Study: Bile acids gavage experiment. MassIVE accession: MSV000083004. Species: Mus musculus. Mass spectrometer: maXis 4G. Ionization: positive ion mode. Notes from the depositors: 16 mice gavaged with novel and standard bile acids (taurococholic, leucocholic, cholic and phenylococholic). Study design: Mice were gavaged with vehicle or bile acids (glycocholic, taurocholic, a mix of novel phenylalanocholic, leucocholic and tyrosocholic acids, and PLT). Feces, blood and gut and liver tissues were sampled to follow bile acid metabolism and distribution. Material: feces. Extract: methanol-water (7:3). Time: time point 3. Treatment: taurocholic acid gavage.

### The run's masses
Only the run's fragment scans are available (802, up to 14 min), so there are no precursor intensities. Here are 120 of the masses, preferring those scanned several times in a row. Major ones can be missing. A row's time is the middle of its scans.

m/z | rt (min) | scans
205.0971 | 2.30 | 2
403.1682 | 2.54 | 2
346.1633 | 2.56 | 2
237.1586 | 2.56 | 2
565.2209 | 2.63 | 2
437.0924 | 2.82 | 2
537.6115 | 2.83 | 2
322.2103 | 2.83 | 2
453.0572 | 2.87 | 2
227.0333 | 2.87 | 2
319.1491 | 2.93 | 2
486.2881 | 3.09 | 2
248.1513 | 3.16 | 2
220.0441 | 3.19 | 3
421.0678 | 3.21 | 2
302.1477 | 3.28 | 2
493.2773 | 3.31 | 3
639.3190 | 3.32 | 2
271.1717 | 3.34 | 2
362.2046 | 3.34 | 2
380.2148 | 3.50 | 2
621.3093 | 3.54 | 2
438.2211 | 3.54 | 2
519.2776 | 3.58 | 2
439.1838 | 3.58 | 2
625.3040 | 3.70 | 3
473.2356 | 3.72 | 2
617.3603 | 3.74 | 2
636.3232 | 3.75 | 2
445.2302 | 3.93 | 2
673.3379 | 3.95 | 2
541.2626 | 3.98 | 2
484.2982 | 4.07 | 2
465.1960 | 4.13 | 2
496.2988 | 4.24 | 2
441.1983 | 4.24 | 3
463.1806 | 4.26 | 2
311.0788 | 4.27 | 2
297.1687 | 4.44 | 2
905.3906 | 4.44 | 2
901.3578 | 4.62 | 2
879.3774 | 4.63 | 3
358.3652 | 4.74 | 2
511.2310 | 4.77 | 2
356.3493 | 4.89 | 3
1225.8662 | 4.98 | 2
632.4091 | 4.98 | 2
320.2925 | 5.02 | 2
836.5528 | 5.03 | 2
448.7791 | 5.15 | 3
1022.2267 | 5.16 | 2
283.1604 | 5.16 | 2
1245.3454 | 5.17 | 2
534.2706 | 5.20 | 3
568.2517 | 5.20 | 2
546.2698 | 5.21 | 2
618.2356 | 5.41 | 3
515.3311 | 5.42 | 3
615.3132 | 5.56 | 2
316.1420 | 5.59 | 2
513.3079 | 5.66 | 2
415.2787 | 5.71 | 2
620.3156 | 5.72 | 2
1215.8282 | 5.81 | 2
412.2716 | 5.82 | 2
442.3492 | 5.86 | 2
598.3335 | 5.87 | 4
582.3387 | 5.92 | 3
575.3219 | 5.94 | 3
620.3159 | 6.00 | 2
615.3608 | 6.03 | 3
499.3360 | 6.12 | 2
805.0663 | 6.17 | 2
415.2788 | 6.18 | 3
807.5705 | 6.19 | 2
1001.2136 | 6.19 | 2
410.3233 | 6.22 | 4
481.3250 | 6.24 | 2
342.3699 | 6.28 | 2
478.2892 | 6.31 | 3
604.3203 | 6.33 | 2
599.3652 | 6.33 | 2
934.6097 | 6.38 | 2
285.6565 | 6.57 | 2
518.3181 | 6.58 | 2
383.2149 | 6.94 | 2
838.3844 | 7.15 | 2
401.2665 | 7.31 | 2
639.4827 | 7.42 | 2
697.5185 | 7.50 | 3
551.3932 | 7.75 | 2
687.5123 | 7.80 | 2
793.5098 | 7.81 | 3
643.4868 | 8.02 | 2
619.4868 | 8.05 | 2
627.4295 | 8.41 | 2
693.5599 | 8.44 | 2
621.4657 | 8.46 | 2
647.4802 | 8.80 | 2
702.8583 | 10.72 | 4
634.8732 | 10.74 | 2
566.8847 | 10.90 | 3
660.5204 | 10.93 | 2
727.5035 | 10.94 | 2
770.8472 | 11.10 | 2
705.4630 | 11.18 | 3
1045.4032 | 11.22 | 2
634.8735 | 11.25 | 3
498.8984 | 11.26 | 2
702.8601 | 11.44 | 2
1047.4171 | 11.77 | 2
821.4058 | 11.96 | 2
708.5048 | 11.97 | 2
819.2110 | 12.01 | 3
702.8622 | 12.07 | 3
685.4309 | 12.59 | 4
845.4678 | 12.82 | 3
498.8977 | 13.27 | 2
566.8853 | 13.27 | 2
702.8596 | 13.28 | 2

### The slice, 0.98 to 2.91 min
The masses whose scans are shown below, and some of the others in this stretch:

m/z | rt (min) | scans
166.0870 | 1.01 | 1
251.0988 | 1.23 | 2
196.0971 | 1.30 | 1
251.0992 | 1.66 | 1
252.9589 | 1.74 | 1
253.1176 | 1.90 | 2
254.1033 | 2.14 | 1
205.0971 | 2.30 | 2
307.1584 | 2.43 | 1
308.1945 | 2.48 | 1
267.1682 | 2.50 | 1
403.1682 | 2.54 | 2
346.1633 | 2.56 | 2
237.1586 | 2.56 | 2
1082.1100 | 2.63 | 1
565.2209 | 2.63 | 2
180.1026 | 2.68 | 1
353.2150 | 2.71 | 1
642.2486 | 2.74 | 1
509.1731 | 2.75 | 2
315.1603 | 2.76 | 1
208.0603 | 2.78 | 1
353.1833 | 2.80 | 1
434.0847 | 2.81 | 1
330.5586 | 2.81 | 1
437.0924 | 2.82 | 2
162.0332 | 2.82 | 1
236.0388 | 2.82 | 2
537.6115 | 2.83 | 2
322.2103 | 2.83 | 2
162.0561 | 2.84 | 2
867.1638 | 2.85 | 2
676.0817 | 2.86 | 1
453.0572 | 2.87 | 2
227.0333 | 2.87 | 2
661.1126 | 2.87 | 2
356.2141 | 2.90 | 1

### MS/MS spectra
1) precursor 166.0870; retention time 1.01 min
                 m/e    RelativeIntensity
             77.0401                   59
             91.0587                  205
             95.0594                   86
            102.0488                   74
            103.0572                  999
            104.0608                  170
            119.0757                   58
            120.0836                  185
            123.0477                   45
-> Ion formula probably C9H12NO2+. Some main peaks are unassigned, so the spectrum may be mixed.

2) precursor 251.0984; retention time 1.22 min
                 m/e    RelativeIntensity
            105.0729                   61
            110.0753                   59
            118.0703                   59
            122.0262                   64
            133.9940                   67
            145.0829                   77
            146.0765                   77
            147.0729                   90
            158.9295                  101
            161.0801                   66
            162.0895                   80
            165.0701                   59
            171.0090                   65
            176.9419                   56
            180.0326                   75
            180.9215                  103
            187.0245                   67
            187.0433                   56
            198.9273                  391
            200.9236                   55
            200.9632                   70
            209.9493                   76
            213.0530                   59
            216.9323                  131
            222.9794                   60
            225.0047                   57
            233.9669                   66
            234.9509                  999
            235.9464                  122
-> Ion formula probably C10H16N2NaO4+. This ion alone may not settle the call. Some main peaks are unassigned, so the spectrum may be mixed.

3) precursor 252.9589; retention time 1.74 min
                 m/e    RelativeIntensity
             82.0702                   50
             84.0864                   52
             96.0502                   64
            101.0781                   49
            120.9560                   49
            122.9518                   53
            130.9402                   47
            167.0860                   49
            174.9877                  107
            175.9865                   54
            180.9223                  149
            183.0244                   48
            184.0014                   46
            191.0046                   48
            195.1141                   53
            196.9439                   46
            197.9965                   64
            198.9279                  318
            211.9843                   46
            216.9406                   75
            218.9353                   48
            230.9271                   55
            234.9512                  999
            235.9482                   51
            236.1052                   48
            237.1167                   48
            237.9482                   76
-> Likely inorganic or metal-containing ion. This scan alone may not settle the call.

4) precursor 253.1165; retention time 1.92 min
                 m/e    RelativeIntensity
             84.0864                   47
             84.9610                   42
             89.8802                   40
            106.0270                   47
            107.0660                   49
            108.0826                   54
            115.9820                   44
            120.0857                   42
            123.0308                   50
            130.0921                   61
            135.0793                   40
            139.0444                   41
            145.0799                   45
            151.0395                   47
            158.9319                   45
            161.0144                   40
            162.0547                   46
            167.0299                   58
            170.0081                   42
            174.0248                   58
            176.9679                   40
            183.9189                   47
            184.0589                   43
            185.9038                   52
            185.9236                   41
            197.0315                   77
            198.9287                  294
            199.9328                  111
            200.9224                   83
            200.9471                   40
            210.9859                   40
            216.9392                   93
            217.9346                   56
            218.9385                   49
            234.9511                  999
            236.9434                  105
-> Composition C12H17N2O4+; not identified further. This scan alone may not settle the call. Some main peaks are unassigned, so the spectrum may be mixed.

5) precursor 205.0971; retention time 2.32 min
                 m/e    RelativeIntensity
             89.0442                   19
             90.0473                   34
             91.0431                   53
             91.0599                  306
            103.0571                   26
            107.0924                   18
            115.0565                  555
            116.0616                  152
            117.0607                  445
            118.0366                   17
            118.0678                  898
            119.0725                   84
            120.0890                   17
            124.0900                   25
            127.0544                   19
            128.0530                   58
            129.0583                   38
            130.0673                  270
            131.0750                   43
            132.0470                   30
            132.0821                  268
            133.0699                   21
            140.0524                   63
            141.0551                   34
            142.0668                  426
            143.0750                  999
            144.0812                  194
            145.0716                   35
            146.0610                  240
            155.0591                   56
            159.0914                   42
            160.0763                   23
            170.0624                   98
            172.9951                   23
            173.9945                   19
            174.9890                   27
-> Ion formula probably C11H13N2O2+. This scan alone may not settle the call. Some main peaks are unassigned, so the spectrum may be mixed.

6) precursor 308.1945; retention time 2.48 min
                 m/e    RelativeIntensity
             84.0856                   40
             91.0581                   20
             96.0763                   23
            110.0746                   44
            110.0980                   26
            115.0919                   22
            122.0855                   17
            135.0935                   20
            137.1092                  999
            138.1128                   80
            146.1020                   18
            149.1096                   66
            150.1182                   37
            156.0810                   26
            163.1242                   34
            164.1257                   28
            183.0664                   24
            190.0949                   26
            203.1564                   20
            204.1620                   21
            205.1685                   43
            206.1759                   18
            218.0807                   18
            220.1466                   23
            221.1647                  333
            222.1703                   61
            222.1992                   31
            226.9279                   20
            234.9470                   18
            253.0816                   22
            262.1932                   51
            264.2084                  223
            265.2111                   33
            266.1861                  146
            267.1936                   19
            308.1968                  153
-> Ion formula probably C16H26N3O3+. This scan alone may not settle the call. Some main peaks are unassigned, so the spectrum may be mixed.

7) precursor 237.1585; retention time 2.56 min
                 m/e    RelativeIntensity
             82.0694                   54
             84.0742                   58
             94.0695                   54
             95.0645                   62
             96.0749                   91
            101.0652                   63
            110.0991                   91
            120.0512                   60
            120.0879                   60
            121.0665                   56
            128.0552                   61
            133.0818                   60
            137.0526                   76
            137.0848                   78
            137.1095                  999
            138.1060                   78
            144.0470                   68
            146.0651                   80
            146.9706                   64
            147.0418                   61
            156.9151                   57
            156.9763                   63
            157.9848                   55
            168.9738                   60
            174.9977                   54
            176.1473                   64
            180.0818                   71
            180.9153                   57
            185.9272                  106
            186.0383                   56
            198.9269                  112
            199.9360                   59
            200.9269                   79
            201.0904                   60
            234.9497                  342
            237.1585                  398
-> Ion formula probably C13H21N2O2+. Some main peaks are unassigned, so the spectrum may be mixed.

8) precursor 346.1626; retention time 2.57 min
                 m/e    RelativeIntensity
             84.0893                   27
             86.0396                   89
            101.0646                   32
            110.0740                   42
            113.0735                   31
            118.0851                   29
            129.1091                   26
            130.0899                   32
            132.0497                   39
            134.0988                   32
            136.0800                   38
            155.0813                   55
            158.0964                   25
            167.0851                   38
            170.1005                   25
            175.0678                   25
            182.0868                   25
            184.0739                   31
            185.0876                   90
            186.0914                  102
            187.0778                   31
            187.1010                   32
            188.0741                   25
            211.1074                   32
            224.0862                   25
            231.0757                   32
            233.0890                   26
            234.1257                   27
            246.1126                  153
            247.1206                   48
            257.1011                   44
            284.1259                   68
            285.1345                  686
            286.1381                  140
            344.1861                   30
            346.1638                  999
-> Ion formula probably C19H24NO5+.
Annotated peaks:
m/z 167.0851 C13H11+
m/z 186.0914 C12H12NO+
m/z 246.1126 C14H16NO3+
m/z 285.1345 C17H19NO3+•
m/z 346.1638 C19H24NO5+ (precursor)
Possible structures for C19H23NO5 [M+H]+ (probability):
COC(=O)C12CCC(=O)c3ccc(C)c(c31)N(C(=O)OC(C)(C)C)C2: 6%
CC(C)(C)OC(=O)N1CCC2(C=C(C(=O)O)c3ccccc3O2)CC1: 5%
COC(=O)C12CCC(=O)c3c(C)ccc(c31)N(C(=O)OC(C)(C)C)C2: 3%
something else: 86%

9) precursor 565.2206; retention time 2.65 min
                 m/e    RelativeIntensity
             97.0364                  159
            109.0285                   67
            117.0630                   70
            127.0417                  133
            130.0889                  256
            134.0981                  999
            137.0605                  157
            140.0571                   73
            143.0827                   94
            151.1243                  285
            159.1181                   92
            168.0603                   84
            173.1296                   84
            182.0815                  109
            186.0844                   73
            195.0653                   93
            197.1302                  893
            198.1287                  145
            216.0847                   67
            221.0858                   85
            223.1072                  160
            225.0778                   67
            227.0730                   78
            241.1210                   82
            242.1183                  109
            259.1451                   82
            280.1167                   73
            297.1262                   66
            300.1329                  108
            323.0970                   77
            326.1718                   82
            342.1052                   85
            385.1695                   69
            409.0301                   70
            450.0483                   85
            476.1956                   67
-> [M+H]+ of C28H29F5N4O3; a weak lead is CNC(Cc1ccccc1)C(=O)N1CCCC1C(=O)NC(Cc1c[nH]c2ccccc12)C(=O)C(F)(F)C(F)(F)F or something close to it. This scan alone may not settle the call.
Annotated peaks:
m/z 134.0981 C6H13FNO+
m/z 143.0827 C6H11N2O2+
m/z 173.1296 C8H17N2O2+
m/z 182.0815 C9H12NO3+
m/z 385.1695 C20H22F5N2+

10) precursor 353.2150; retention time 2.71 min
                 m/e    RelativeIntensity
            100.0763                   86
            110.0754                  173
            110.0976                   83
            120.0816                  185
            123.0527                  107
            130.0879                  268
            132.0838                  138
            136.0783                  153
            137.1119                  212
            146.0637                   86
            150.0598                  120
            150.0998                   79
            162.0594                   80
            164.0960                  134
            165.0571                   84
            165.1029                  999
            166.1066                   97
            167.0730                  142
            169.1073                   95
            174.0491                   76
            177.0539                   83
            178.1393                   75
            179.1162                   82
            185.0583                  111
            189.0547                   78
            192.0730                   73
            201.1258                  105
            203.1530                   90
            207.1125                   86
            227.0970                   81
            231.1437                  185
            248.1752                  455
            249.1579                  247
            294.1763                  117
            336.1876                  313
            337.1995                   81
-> Small ions: 120.0816 C8H10N+, 110.0976 C7H12N+.

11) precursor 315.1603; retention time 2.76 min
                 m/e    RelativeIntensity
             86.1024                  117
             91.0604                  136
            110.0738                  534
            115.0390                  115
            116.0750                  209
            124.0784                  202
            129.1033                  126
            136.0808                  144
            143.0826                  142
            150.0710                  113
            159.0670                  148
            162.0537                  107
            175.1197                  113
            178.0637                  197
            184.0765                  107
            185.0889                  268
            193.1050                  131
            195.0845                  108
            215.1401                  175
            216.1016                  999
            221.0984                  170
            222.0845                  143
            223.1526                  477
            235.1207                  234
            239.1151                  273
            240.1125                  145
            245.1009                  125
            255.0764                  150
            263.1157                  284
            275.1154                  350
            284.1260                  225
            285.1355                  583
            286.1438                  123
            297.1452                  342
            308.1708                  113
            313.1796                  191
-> Small ions: 129.1033 C6H13N2O+, 115.0390 C5H7O3+.

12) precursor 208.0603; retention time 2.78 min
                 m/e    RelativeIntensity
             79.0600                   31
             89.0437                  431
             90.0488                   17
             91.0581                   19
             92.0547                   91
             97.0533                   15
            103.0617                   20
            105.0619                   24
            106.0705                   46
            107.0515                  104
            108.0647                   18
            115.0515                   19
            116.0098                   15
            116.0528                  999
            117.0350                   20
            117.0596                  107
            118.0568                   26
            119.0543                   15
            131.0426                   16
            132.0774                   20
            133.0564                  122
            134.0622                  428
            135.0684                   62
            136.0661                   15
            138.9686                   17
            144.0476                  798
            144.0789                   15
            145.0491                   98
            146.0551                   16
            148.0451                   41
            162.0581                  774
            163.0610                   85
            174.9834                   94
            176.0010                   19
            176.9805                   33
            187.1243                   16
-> Ion formula probably C10H10NO4+. This ion alone may not settle the call. Some main peaks are unassigned, so the spectrum may be mixed.

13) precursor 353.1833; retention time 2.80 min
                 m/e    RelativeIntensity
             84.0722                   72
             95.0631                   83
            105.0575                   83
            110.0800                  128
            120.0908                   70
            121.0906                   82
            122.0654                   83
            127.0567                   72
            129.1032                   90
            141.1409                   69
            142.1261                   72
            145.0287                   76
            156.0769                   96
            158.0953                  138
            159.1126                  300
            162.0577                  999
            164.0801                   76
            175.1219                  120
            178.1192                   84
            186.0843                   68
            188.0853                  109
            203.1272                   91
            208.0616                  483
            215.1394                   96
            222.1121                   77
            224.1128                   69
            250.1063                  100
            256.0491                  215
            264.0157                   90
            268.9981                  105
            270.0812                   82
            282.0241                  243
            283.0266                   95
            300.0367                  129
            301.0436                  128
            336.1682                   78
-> C21H25N2O3+; most likely C21H24N2O3 as [M+H]+. No structure assigned. Some main peaks are unassigned, so the spectrum may be mixed.

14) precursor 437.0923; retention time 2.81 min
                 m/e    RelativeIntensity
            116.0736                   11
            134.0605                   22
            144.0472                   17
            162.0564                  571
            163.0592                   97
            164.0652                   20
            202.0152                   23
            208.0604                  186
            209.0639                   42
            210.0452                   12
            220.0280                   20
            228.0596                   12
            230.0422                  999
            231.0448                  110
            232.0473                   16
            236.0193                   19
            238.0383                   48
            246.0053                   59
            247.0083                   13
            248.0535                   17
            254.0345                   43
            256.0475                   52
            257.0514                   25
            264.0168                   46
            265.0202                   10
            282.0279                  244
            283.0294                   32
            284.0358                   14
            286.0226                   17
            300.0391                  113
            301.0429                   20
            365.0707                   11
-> Ion formula probably C20H18N2NaO8+.
Annotated peaks:
m/z 162.0564 C9H8NO2+
m/z 208.0604 C10H10NO4+
m/z 230.0422 C10H9NNaO4+

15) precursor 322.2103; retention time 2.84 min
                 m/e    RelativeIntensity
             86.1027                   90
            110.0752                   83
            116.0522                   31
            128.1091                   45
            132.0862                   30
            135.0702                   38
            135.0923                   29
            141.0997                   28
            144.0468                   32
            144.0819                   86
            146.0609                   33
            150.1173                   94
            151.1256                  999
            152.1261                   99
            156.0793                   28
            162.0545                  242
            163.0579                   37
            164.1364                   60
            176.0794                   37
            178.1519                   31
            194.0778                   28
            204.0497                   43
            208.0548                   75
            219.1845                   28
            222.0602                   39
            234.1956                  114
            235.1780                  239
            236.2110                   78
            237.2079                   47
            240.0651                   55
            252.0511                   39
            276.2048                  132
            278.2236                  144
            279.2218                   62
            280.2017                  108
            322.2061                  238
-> Precursor loses C2H2O to 280.2017, CO2 to 278.2236.

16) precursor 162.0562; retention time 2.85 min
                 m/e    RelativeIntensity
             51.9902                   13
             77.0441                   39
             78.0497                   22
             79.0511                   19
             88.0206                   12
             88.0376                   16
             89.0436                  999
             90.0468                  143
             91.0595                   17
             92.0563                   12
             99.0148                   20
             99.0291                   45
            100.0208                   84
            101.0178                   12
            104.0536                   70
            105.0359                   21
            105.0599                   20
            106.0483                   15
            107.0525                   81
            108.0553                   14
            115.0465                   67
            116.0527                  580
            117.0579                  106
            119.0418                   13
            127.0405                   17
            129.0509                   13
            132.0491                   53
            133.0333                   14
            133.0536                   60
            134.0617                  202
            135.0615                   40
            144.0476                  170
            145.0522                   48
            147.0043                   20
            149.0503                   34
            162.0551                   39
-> Ion formula probably C6H12NO2S+. This spectrum alone may not be enough to confirm it. Some main peaks are unassigned, so the spectrum may be mixed.

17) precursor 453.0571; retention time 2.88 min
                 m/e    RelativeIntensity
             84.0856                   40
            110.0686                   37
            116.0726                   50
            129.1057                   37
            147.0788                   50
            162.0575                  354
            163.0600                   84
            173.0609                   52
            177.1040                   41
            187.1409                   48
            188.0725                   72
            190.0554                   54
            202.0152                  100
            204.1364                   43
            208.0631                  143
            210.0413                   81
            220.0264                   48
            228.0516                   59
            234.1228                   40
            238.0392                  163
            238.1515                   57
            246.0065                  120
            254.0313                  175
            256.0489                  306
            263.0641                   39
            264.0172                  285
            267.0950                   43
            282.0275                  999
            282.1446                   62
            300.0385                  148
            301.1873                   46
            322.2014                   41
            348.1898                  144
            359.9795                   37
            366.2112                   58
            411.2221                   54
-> Formula candidates: C18H17N2O10S+ 0.27.

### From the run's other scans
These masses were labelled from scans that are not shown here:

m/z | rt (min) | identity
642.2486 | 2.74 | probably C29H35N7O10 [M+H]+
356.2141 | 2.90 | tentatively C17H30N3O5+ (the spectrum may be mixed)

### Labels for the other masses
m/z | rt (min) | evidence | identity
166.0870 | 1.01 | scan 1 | tentatively C9H12NO2+ (the spectrum may be mixed)
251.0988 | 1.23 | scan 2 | tentatively C10H16N2NaO4+ (the spectrum may be mixed)
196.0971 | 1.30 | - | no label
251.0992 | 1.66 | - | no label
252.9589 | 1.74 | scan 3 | probably an inorganic or metal-containing ion
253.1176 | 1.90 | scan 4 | probably C12H17N2O4+ (the spectrum may be mixed)
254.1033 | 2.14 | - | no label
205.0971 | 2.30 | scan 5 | tentatively C11H13N2O2+ (the spectrum may be mixed)
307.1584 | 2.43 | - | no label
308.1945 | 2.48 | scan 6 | tentatively C16H26N3O3+ (the spectrum may be mixed)
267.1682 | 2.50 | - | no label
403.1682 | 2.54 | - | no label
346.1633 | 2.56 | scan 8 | tentatively C19H24NO5+
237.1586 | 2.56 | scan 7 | tentatively C13H21N2O2+ (the spectrum may be mixed)
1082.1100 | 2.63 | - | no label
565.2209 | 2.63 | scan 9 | tentatively CNC(Cc1ccccc1)C(=O)N1CCCC1C(=O)NC(Cc1c[nH]c2ccccc12)C(=O)C(F)(F)C(F)(F)F or an isomer, C28H29F5N4O3 [M+H]+
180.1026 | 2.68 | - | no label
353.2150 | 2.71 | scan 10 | no label
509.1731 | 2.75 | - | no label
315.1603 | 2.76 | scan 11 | no label
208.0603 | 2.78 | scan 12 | tentatively C10H10NO4+ (the spectrum may be mixed)
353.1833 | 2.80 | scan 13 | probably C21H24N2O3 [M+H]+ (the spectrum may be mixed)
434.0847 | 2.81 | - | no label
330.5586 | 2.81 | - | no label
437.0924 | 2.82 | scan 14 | tentatively C20H18N2NaO8+
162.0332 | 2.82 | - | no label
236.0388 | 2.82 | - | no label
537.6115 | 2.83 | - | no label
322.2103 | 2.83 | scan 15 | no label
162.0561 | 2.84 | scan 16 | tentatively C6H12NO2S+ (the spectrum may be mixed)
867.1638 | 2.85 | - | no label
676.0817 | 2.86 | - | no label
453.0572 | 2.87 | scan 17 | no label
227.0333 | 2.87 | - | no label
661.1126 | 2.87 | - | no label